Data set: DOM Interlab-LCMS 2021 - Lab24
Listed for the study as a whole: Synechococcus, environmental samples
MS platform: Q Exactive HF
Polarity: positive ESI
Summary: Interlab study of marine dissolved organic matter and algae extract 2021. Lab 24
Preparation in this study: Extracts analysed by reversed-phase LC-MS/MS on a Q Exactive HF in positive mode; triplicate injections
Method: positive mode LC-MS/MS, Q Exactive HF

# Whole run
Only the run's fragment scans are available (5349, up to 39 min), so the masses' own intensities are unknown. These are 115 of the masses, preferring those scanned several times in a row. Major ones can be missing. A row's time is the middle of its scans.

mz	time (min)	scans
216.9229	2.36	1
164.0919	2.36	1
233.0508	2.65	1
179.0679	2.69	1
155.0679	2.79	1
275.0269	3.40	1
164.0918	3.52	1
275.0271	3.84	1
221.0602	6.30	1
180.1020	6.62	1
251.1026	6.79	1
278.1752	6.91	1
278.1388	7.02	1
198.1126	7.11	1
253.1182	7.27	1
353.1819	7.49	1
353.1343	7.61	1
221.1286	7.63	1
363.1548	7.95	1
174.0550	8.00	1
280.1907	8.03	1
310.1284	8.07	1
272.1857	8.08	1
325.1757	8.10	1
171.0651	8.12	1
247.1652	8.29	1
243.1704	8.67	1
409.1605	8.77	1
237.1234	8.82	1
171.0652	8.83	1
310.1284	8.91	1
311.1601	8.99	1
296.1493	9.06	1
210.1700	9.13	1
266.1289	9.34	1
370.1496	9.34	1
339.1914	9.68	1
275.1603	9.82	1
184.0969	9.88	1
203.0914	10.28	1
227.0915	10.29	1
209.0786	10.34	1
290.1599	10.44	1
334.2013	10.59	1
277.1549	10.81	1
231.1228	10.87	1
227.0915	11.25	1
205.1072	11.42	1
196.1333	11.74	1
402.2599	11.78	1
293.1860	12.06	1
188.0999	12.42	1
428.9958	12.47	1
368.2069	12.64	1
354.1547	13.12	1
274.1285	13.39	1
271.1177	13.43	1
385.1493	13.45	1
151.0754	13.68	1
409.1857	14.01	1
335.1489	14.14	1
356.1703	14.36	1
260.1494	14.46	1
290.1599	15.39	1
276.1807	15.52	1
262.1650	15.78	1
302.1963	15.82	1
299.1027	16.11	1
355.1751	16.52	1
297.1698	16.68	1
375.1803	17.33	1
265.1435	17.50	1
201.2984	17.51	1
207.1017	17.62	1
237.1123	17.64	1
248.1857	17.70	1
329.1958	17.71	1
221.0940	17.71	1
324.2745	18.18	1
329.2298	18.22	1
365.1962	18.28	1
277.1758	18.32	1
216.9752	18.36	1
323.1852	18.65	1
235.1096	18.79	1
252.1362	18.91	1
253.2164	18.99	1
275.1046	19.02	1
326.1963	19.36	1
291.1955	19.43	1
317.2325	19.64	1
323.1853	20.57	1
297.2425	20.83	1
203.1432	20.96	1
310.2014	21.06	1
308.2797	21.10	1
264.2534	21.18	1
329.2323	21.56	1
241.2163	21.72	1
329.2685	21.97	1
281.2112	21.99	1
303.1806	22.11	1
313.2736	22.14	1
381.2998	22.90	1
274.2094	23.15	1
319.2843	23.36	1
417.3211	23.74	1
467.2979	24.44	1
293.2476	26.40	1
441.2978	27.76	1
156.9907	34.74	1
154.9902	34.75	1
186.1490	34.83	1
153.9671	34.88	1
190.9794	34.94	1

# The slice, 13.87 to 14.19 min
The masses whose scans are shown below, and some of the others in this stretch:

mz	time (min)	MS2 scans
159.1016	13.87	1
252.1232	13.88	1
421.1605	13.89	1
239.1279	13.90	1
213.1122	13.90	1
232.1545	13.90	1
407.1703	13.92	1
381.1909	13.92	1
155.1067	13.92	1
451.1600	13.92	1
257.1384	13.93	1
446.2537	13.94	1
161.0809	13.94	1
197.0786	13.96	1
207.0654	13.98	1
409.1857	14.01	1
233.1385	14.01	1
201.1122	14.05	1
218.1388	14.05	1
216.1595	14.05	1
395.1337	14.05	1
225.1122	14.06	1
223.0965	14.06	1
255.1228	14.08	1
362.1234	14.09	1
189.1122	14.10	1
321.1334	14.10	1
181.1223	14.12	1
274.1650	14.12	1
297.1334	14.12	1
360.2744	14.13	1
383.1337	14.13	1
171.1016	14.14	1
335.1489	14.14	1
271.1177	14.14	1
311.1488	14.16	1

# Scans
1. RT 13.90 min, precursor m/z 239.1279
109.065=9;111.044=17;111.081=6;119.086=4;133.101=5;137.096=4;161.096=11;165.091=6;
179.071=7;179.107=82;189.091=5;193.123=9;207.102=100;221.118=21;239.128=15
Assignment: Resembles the [M+H]+ spectrum of Methyl jasmonate (CCC=CCC1C(=O)CCC1CC(=O)OC, m/z 225.1485); the precursor differs by +O -H2. Likely C13H18O4, observed as [M+H]+. Treat the relationship as a lead only.
Peaks:
- 109.065 C7H9O+
- 111.044 C6H7O2+
- 111.081 C7H11O+
- 119.086 C9H11+
- 133.101 C10H13+
- 137.096 C9H13O+
- 161.096 C11H13O+ (loss of C2H6O3)
- 165.091 C10H13O2+ (loss of C3H6O2)
- 179.071 C10H11O3+ (loss of C3H8O)
- 179.107 C11H15O2+ (loss of C2H4O2)
- 189.091 C12H13O2+
- 193.123 C12H17O2+ (loss of CH2O2)
- 207.102 C12H15O3+ (loss of CH4O)
- 221.118 C13H17O3+ (loss of H2O)
- 239.128 C13H19O4+ (precursor)

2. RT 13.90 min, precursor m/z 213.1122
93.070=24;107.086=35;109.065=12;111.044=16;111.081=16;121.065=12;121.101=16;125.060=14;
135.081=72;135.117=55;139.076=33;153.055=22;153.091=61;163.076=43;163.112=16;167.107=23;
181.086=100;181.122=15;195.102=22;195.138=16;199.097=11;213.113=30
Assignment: The ion is C11H17O4+. Possibly formed in the source.
Peaks:
- 93.070 C7H9+
- 107.086 C8H11+
- 109.065 C7H9O+
- 111.044 C6H7O2+
- 111.081 C7H11O+
- 121.065 C8H9O+ (loss of C3H8O3)
- 121.101 C9H13+ (loss of C2H4O4)
- 125.060 C7H9O2+ (loss of C4H8O2)
- 135.081 C9H11O+ (loss of C2H6O3)
- 135.117 C10H15+ (loss of CH2O4)
- 139.076 C8H11O2+ (loss of C3H6O2)
- 153.055 C8H9O3+ (loss of C3H8O)
- 153.091 C9H13O2+ (loss of C2H4O2)
- 163.076 C10H11O2+
- 167.107 C10H15O2+ (loss of CH2O2)
- 181.086 C10H13O3+ (loss of CH4O)
- 195.102 C11H15O3+ (loss of H2O)
- 199.097 C10H15O4+ (loss of CH2)
- 213.113 C11H17O4+ (precursor)

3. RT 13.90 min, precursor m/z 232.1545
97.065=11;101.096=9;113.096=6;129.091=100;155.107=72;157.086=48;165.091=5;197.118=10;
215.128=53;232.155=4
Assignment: The ion is C11H22NO4+.
Peaks:
- 97.065 C6H9O+
- 101.096 C6H13O+
- 113.096 C7H13O+
- 129.091 C7H13O2+
- 155.107 C9H15O2+ (loss of C2H7NO2)
- 157.086 C8H13O3+ (loss of C3H9NO)
- 165.091 C10H13O2+
- 197.118 C11H17O3+ (loss of H2O + NH3)
- 215.128 C11H19O4+ (loss of NH3)
- 232.155 C11H22NO4+ (precursor)

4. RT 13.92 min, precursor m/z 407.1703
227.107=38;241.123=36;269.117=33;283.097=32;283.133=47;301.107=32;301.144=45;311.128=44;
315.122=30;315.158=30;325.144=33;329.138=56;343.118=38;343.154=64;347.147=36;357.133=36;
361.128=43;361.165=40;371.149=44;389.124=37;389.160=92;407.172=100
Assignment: Likely formula C21H26O8 ([M+H]+, ion C21H27O8+).
Peaks:
- 227.107 C15H15O2+
- 241.123 C16H17O2+
- 269.117 C17H17O3+
- 283.133 C18H19O3+
- 301.107 C17H17O5+
- 301.144 C18H21O4+
- 311.128 C19H19O4+
- 325.144 C20H21O4+
- 329.138 C19H21O5+ (loss of C2H6O3)
- 343.118 C19H19O6+
- 343.154 C20H23O5+ (loss of CH2O2 + H2O)
- 357.133 C20H21O6+
- 361.128 C19H21O7+ (loss of C2H6O)
- 361.165 C20H25O6+ (loss of CH2O2)
- 371.149 C21H23O6+ (loss of 2 H2O)
- 389.160 C21H25O7+ (loss of H2O)
- 407.172 C21H27O8+ (precursor)

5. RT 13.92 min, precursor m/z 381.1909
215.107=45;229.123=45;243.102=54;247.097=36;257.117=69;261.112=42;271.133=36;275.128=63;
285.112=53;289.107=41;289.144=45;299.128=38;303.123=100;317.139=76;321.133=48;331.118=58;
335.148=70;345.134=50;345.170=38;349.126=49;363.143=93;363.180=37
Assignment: Likely formula C20H28O7 ([M+H]+, ion C20H29O7+).
Peaks:
- 215.107 C14H15O2+
- 229.123 C15H17O2+
- 247.097 C14H15O4+
- 261.112 C15H17O4+
- 271.133 C17H19O3+
- 275.128 C16H19O4+
- 285.112 C17H17O4+
- 289.144 C17H21O4+ (loss of C3H8O3)
- 299.128 C18H19O4+
- 303.123 C17H19O5+
- 317.139 C18H21O5+
- 321.133 C17H21O6+ (loss of C3H8O)
- 335.148 C18H23O6+ (loss of C2H6O)
- 345.170 C20H25O5+ (loss of 2 H2O)
- 363.180 C20H27O6+ (loss of H2O)

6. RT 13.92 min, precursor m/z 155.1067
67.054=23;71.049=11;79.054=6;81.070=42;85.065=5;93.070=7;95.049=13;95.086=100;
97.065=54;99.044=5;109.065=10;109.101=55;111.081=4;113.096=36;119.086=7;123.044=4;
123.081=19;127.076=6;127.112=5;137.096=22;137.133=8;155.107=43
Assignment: The ion is C9H15O2+.
Peaks:
- 67.054 C5H7+ (loss of C4H8O2)
- 71.049 C4H7O+ (loss of C5H8O)
- 79.054 C6H7+ (loss of C3H8O2)
- 81.070 C6H9+ (loss of C3H6O2)
- 85.065 C5H9O+ (loss of C4H6O)
- 93.070 C7H9+ (loss of C2H6O2)
- 95.049 C6H7O+ (loss of C3H8O)
- 95.086 C7H11+ (loss of C2H4O2)
- 97.065 C6H9O+ (loss of C3H6O)
- 99.044 C5H7O2+ (loss of C4H8)
- 109.065 C7H9O+ (loss of C2H6O)
- 109.101 C8H13+ (loss of CH2O2)
- 111.081 C7H11O+ (loss of C2H4O)
- 113.096 C7H13O+ (loss of C2H2O)
- 119.086 C9H11+ (loss of 2 H2O)
- 123.081 C8H11O+ (loss of CH4O)
- 127.076 C7H11O2+ (loss of C2H4)
- 127.112 C8H15O+ (loss of CO)
- 137.096 C9H13O+ (loss of H2O)
- 155.107 C9H15O2+ (precursor)

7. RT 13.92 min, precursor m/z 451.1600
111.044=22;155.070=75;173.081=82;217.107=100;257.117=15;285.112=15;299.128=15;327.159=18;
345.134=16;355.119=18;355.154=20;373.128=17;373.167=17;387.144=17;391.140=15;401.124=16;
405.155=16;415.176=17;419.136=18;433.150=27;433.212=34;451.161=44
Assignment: Likely formula C22H26O10 ([M+H]+, ion C22H27O10+).
Peaks:
- 111.044 C6H7O2+
- 155.070 C8H11O3+
- 173.081 C8H13O4+
- 217.107 C10H17O5+
- 257.117 C16H17O3+
- 285.112 C17H17O4+
- 299.128 C18H19O4+
- 327.159 C20H23O4+
- 345.134 C19H21O6+
- 355.119 C20H19O6+
- 355.154 C21H23O5+ (loss of CH4O5)
- 373.128 C20H21O7+ (loss of C2H6O3)
- 387.144 C21H23O7+ (loss of CH2O2 + H2O)
- 391.140 C20H23O8+ (loss of C2H4O2)
- 401.124 C21H21O8+
- 405.155 C21H25O8+ (loss of CH2O2)
- 433.150 C22H25O9+ (loss of H2O)
- 451.161 C22H27O10+ (precursor)

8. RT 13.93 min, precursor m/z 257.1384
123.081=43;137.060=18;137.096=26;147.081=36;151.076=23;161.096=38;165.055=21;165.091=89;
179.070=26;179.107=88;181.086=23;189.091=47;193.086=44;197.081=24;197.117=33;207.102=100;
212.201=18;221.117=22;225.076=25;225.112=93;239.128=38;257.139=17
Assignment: Likely formula C13H20O5 ([M+H]+, ion C13H21O5+).
Peaks:
- 123.081 C8H11O+
- 137.060 C8H9O2+
- 137.096 C9H13O+
- 147.081 C10H11O+
- 151.076 C9H11O2+
- 161.096 C11H13O+
- 165.091 C10H13O2+ (loss of C3H8O3)
- 179.070 C10H11O3+
- 179.107 C11H15O2+ (loss of C2H6O3)
- 181.086 C10H13O3+ (loss of C3H8O2)
- 189.091 C12H13O2+
- 193.086 C11H13O3+
- 197.081 C10H13O4+ (loss of C3H8O)
- 197.117 C11H17O3+ (loss of C2H4O2)
- 207.102 C12H15O3+
- 221.117 C13H17O3+ (loss of 2 H2O)
- 225.112 C12H17O4+ (loss of CH4O)
- 239.128 C13H19O4+ (loss of H2O)
- 257.139 C13H21O5+ (precursor)

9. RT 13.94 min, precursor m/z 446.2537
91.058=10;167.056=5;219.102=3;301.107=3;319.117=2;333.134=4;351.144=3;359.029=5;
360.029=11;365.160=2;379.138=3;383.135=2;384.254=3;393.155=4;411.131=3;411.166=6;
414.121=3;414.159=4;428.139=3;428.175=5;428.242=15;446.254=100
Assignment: Tentative composition C25H36NO6+.

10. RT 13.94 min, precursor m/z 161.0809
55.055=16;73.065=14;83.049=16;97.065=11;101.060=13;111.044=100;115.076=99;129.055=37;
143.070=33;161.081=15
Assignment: The ion is C7H13O4+. Possibly formed in the source.
Peaks:
- 55.055 C4H7+
- 73.065 C4H9O+ (loss of C3H4O3)
- 83.049 C5H7O+ (loss of C2H6O3)
- 97.065 C6H9O+ (loss of CH2O2 + H2O)
- 101.060 C5H9O2+ (loss of C2H4O2)
- 111.044 C6H7O2+
- 115.076 C6H11O2+ (loss of CH2O2)
- 129.055 C6H9O3+ (loss of CH4O)
- 143.070 C7H11O3+ (loss of H2O)
- 161.081 C7H13O4+ (precursor)

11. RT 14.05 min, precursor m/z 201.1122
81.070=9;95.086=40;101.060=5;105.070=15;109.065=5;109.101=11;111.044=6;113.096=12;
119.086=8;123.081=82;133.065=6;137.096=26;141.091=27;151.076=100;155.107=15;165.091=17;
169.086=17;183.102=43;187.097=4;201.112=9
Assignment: The ion is C10H17O4+.
Peaks:
- 81.070 C6H9+
- 95.086 C7H11+
- 101.060 C5H9O2+
- 105.070 C8H9+
- 109.065 C7H9O+ (loss of C3H8O3)
- 109.101 C8H13+ (loss of C2H4O4)
- 111.044 C6H7O2+ (loss of C4H10O2)
- 113.096 C7H13O+ (loss of C3H4O3)
- 119.086 C9H11+
- 123.081 C8H11O+ (loss of C2H6O3)
- 133.065 C9H9O+
- 137.096 C9H13O+ (loss of CH2O2 + H2O)
- 141.091 C8H13O2+ (loss of C2H4O2)
- 151.076 C9H11O2+
- 155.107 C9H15O2+ (loss of CH2O2)
- 165.091 C10H13O2+ (loss of 2 H2O)
- 169.086 C9H13O3+ (loss of CH4O)
- 183.102 C10H15O3+ (loss of H2O)
- 187.097 C9H15O4+ (loss of CH2)
- 201.112 C10H17O4+ (precursor)

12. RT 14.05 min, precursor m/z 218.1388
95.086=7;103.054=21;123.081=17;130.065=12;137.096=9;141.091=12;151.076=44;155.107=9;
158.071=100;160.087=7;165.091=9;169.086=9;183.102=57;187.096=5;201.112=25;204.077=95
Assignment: Likely formula C10H16O4 ([M+NH4]+, ion C10H20NO4+).

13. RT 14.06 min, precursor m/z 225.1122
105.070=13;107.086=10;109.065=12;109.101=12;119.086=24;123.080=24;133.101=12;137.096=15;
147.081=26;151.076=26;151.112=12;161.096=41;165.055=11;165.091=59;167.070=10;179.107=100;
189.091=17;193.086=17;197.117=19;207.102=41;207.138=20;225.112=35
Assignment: The ion is C12H17O4+.
Peaks:
- 105.070 C8H9+
- 107.086 C8H11+
- 109.065 C7H9O+
- 109.101 C8H13+
- 119.086 C9H11+
- 123.080 C8H11O+
- 133.101 C10H13+ (loss of C2H4O4)
- 137.096 C9H13O+ (loss of C3H4O3)
- 147.081 C10H11O+ (loss of C2H6O3)
- 151.076 C9H11O2+ (loss of C3H6O2)
- 151.112 C10H15O+ (loss of C2H2O3)
- 161.096 C11H13O+ (loss of CH2O2 + H2O)
- 165.055 C9H9O3+ (loss of C3H8O)
- 165.091 C10H13O2+ (loss of C2H4O2)
- 167.070 C9H11O3+ (loss of C3H6O)
- 179.107 C11H15O2+ (loss of CH2O2)
- 189.091 C12H13O2+ (loss of 2 H2O)
- 193.086 C11H13O3+ (loss of CH4O)
- 197.117 C11H17O3+ (loss of CO)
- 207.102 C12H15O3+ (loss of H2O)
- 225.112 C12H17O4+ (precursor)

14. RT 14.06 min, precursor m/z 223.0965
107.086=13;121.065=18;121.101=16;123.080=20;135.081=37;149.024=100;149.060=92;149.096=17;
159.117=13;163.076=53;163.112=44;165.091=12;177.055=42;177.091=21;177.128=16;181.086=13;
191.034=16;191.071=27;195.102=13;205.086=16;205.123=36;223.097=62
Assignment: The ion is C12H15O4+.
Peaks:
- 107.086 C8H11+
- 121.065 C8H9O+
- 121.101 C9H13+
- 123.080 C8H11O+
- 135.081 C9H11O+ (loss of C3H4O3)
- 149.024 C8H5O3+ (loss of C4H10O)
- 149.060 C9H9O2+ (loss of C3H6O2)
- 149.096 C10H13O+ (loss of C2H2O3)
- 163.076 C10H11O2+ (loss of C2H4O2)
- 165.091 C10H13O2+ (loss of C2H2O2)
- 177.055 C10H9O3+ (loss of C2H6O)
- 177.091 C11H13O2+ (loss of CH2O2)
- 181.086 C10H13O3+ (loss of C2H2O)
- 191.071 C11H11O3+ (loss of CH4O)
- 195.102 C11H15O3+ (loss of CO)
- 205.086 C12H13O3+ (loss of H2O)
- 223.097 C12H15O4+ (precursor)

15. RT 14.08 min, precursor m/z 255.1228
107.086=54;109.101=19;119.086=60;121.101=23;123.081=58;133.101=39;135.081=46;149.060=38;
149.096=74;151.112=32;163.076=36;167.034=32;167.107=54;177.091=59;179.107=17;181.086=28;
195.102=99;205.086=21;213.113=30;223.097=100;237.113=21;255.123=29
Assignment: The ion is C13H19O5+.
Peaks:
- 107.086 C8H11+
- 109.101 C8H13+
- 119.086 C9H11+
- 121.101 C9H13+
- 123.081 C8H11O+
- 133.101 C10H13+
- 135.081 C9H11O+
- 149.060 C9H9O2+
- 149.096 C10H13O+
- 151.112 C10H15O+
- 163.076 C10H11O2+ (loss of C3H8O3)
- 167.034 C8H7O4+ (loss of C5H12O)
- 167.107 C10H15O2+ (loss of C3H4O3)
- 177.091 C11H13O2+ (loss of C2H6O3)
- 179.107 C11H15O2+ (loss of C2H4O3)
- 181.086 C10H13O3+ (loss of C3H6O2)
- 195.102 C11H15O3+ (loss of C2H4O2)
- 205.086 C12H13O3+
- 213.113 C11H17O4+ (loss of C2H2O)
- 223.097 C12H15O4+ (loss of CH4O)
- 237.113 C13H17O4+ (loss of H2O)
- 255.123 C13H19O5+ (precursor)

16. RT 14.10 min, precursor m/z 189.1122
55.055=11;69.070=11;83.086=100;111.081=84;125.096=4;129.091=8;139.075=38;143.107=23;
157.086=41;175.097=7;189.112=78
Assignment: Tentatively Suberic acid monomethyl ester, COC(=O)CCCCCCC(=O)O or a related isomer (C9H16O4, [M+H]+).
Possible structures for C9H16O4 [M+H]+ (probability):
- Suberic acid monomethyl ester, COC(=O)CCCCCCC(=O)O: 0.35
- Azelaic acid, O=C(O)CCCCCCCC(=O)O: 0.10
- not listed: 0.55
Peaks:
- 55.055 C4H7+
- 69.070 C5H9+
- 83.086 C6H11+
- 111.081 C7H11O+ (loss of C2H6O3)
- 125.096 C8H13O+ (loss of CH2O2 + H2O)
- 129.091 C7H13O2+ (loss of C2H4O2)
- 139.075 C8H11O2+
- 143.107 C8H15O2+ (loss of CH2O2)
- 157.086 C8H13O3+ (loss of CH4O)
- 175.097 C8H15O4+ (loss of CH2)
- 189.112 C9H17O4+ (precursor)

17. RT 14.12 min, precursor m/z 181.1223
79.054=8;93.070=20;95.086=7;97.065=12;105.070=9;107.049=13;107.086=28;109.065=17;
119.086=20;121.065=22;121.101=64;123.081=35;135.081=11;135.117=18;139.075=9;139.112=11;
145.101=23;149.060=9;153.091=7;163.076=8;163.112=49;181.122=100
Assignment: The ion is C11H17O2+.
Peaks:
- 79.054 C6H7+
- 93.070 C7H9+ (loss of C4H8O2)
- 95.086 C7H11+ (loss of C4H6O2)
- 97.065 C6H9O+ (loss of C5H8O)
- 105.070 C8H9+ (loss of C3H8O2)
- 107.049 C7H7O+ (loss of C4H10O)
- 107.086 C8H11+ (loss of C3H6O2)
- 109.065 C7H9O+ (loss of C4H8O)
- 119.086 C9H11+ (loss of C2H6O2)
- 121.065 C8H9O+ (loss of C3H8O)
- 121.101 C9H13+ (loss of C2H4O2)
- 123.081 C8H11O+ (loss of C3H6O)
- 135.081 C9H11O+ (loss of C2H6O)
- 135.117 C10H15+ (loss of CH2O2)
- 139.075 C8H11O2+ (loss of C3H6)
- 139.112 C9H15O+ (loss of C2H2O)
- 145.101 C11H13+ (loss of 2 H2O)
- 153.091 C9H13O2+ (loss of C2H4)
- 163.112 C11H15O+ (loss of H2O)
- 181.122 C11H17O2+ (precursor)

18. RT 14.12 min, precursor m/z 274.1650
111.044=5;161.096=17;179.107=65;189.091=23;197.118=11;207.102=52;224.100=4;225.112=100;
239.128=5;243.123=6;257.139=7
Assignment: The ion is C13H24NO5+.
Peaks:
- 111.044 C6H7O2+
- 161.096 C11H13O+
- 179.107 C11H15O2+
- 189.091 C12H13O2+
- 197.118 C11H17O3+ (loss of C2H7NO2)
- 207.102 C12H15O3+
- 225.112 C12H17O4+
- 239.128 C13H19O4+ (loss of H2O + NH3)
- 243.123 C12H19O5+ (loss of CH5N)
- 257.139 C13H21O5+ (loss of NH3)

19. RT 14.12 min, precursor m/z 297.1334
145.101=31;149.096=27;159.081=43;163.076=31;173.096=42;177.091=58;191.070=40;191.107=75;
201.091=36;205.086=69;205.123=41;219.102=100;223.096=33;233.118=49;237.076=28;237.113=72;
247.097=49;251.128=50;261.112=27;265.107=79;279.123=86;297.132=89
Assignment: Likely formula C15H20O6 ([M+H]+, ion C15H21O6+).
Peaks:
- 145.101 C11H13+
- 149.096 C10H13O+
- 159.081 C11H11O+
- 163.076 C10H11O2+
- 173.096 C12H13O+
- 177.091 C11H13O2+
- 191.070 C11H11O3+
- 191.107 C12H15O2+
- 201.091 C13H13O2+
- 205.086 C12H13O3+ (loss of C3H8O3)
- 205.123 C13H17O2+ (loss of C2H4O4)
- 219.102 C13H15O3+ (loss of C2H6O3)
- 223.096 C12H15O4+ (loss of C3H6O2)
- 233.118 C14H17O3+ (loss of CH2O2 + H2O)
- 237.076 C12H13O5+ (loss of C3H8O)
- 237.113 C13H17O4+ (loss of C2H4O2)
- 247.097 C14H15O4+
- 251.128 C14H19O4+ (loss of CH2O2)
- 261.112 C15H17O4+ (loss of 2 H2O)
- 265.107 C14H17O5+ (loss of CH4O)
- 279.123 C15H19O5+ (loss of H2O)
- 297.132 C15H21O6+ (precursor)

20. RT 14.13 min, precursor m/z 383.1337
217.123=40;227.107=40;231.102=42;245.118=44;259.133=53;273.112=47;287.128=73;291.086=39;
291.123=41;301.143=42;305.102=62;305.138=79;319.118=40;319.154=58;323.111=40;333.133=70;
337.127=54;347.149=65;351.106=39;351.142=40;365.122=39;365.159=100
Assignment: Tentative composition C18H23O9+.
Peaks:
- 217.123 C14H17O2+
- 227.107 C15H15O2+
- 231.102 C14H15O3+
- 245.118 C15H17O3+
- 259.133 C16H19O3+
- 273.112 C16H17O4+
- 287.128 C17H19O4+ (loss of CH4O5)
- 291.086 C15H15O6+ (loss of C3H8O3)
- 291.123 C16H19O5+ (loss of C2H4O4)
- 305.102 C16H17O6+ (loss of C2H6O3)
- 305.138 C17H21O5+ (loss of CH2O4)
- 319.118 C17H19O6+ (loss of CH2O2 + H2O)

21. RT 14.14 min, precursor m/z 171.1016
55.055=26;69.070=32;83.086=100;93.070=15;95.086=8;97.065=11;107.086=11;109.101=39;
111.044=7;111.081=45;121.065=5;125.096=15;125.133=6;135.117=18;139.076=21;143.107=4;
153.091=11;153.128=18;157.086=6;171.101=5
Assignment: The ion is C9H15O3+.
Peaks:
- 55.055 C4H7+
- 69.070 C5H9+
- 83.086 C6H11+ (loss of C3H4O3)
- 93.070 C7H9+ (loss of C2H6O3)
- 95.086 C7H11+ (loss of C2H4O3)
- 97.065 C6H9O+ (loss of C3H6O2)
- 107.086 C8H11+ (loss of CH2O2 + H2O)
- 109.101 C8H13+ (loss of CH2O3)
- 111.044 C6H7O2+ (loss of C3H8O)
- 111.081 C7H11O+ (loss of C2H4O2)
- 121.065 C8H9O+
- 125.096 C8H13O+ (loss of CH2O2)
- 139.076 C8H11O2+ (loss of CH4O)
- 143.107 C8H15O2+ (loss of CO)
- 153.091 C9H13O2+ (loss of H2O)
- 157.086 C8H13O3+ (loss of CH2)
- 171.101 C9H15O3+ (precursor)

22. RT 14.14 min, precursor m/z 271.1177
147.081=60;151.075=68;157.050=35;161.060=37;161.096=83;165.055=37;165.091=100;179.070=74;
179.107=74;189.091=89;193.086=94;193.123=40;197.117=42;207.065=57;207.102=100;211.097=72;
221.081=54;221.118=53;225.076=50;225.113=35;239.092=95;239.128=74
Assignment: The ion is C13H19O6+.
Peaks:
- 147.081 C10H11O+
- 151.075 C9H11O2+
- 157.050 C7H9O4+
- 161.060 C10H9O2+
- 161.096 C11H13O+
- 165.055 C9H9O3+
- 165.091 C10H13O2+
- 179.070 C10H11O3+ (loss of C3H8O3)
- 179.107 C11H15O2+ (loss of C2H4O4)
- 189.091 C12H13O2+
- 193.086 C11H13O3+ (loss of C2H6O3)
- 193.123 C12H17O2+ (loss of CH2O4)
- 197.117 C11H17O3+ (loss of C2H2O3)
- 207.065 C11H11O4+
- 207.102 C12H15O3+ (loss of CH2O2 + H2O)
- 211.097 C11H15O4+ (loss of C2H4O2)
- 221.081 C12H13O4+
- 225.076 C11H13O5+ (loss of C2H6O)
- 225.113 C12H17O4+ (loss of CH2O2)
- 239.092 C12H15O5+ (loss of CH4O)

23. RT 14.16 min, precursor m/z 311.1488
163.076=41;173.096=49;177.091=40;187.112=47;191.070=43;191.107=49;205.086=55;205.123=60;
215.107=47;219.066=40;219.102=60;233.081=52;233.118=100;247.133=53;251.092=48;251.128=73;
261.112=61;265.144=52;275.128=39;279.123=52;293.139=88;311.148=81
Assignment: Likely formula C16H22O6 ([M+H]+, ion C16H23O6+).
Peaks:
- 163.076 C10H11O2+
- 173.096 C12H13O+
- 177.091 C11H13O2+
- 187.112 C13H15O+
- 191.070 C11H11O3+
- 191.107 C12H15O2+
- 205.086 C12H13O3+
- 205.123 C13H17O2+
- 215.107 C14H15O2+
- 219.102 C13H15O3+ (loss of C3H8O3)
- 233.081 C13H13O4+
- 233.118 C14H17O3+ (loss of C2H6O3)
- 247.133 C15H19O3+ (loss of CH2O2 + H2O)
- 251.092 C13H15O5+ (loss of C3H8O)
- 251.128 C14H19O4+ (loss of C2H4O2)
- 261.112 C15H17O4+
- 265.144 C15H21O4+ (loss of CH2O2)
- 275.128 C16H19O4+ (loss of 2 H2O)
- 279.123 C15H19O5+ (loss of CH4O)
- 293.139 C16H21O5+ (loss of H2O)
- 311.148 C16H23O6+ (precursor)

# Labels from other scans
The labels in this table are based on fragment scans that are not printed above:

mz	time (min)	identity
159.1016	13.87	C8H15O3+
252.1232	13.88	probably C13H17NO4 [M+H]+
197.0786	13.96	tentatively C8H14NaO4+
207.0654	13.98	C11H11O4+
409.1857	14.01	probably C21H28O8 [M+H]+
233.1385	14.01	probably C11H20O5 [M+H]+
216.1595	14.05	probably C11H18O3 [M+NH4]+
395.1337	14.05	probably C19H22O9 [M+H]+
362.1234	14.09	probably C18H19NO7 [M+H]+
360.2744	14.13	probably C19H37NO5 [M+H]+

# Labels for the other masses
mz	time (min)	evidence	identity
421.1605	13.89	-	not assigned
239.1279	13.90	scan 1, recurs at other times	probably C13H18O4 [M+H]+ (perhaps background, or a peak's tail)
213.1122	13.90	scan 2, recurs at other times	C11H17O4+ (perhaps background, or a peak's tail)
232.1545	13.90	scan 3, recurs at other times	C11H22NO4+ (perhaps background, or a peak's tail)
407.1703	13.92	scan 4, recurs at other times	probably C21H26O8 [M+H]+ (perhaps background, or a peak's tail)
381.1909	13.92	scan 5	probably C20H28O7 [M+H]+
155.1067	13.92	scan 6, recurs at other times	C9H15O2+ (perhaps background, or a peak's tail)
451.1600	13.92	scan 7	probably C22H26O10 [M+H]+
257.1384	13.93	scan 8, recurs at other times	probably C13H20O5 [M+H]+ (perhaps background, or a peak's tail)
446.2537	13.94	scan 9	tentatively C25H36NO6+
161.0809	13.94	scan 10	C7H13O4+
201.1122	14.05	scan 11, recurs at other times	C10H17O4+ (perhaps background, or a peak's tail)
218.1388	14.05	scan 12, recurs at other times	probably C10H16O4 [M+NH4]+ (perhaps background, or a peak's tail)
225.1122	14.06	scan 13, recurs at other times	C12H17O4+ (perhaps background, or a peak's tail)
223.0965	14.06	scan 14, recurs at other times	C12H15O4+ (perhaps background, or a peak's tail)
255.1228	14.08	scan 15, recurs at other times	C13H19O5+ (perhaps background, or a peak's tail)
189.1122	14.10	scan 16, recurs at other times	tentatively Suberic acid monomethyl ester or an isomer, C9H16O4 [M+H]+ (perhaps background, or a peak's tail)
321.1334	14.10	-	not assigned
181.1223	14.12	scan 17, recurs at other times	C11H17O2+ (perhaps background, or a peak's tail)
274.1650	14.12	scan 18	C13H24NO5+
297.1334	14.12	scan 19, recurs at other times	probably C15H20O6 [M+H]+ (perhaps background, or a peak's tail)
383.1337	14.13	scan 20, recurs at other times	tentatively C18H23O9+ (perhaps background, or a peak's tail)
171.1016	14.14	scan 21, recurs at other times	C9H15O3+ (perhaps background, or a peak's tail)
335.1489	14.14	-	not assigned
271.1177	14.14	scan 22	C13H19O6+
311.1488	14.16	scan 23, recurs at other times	probably C16H22O6 [M+H]+ (perhaps background, or a peak's tail)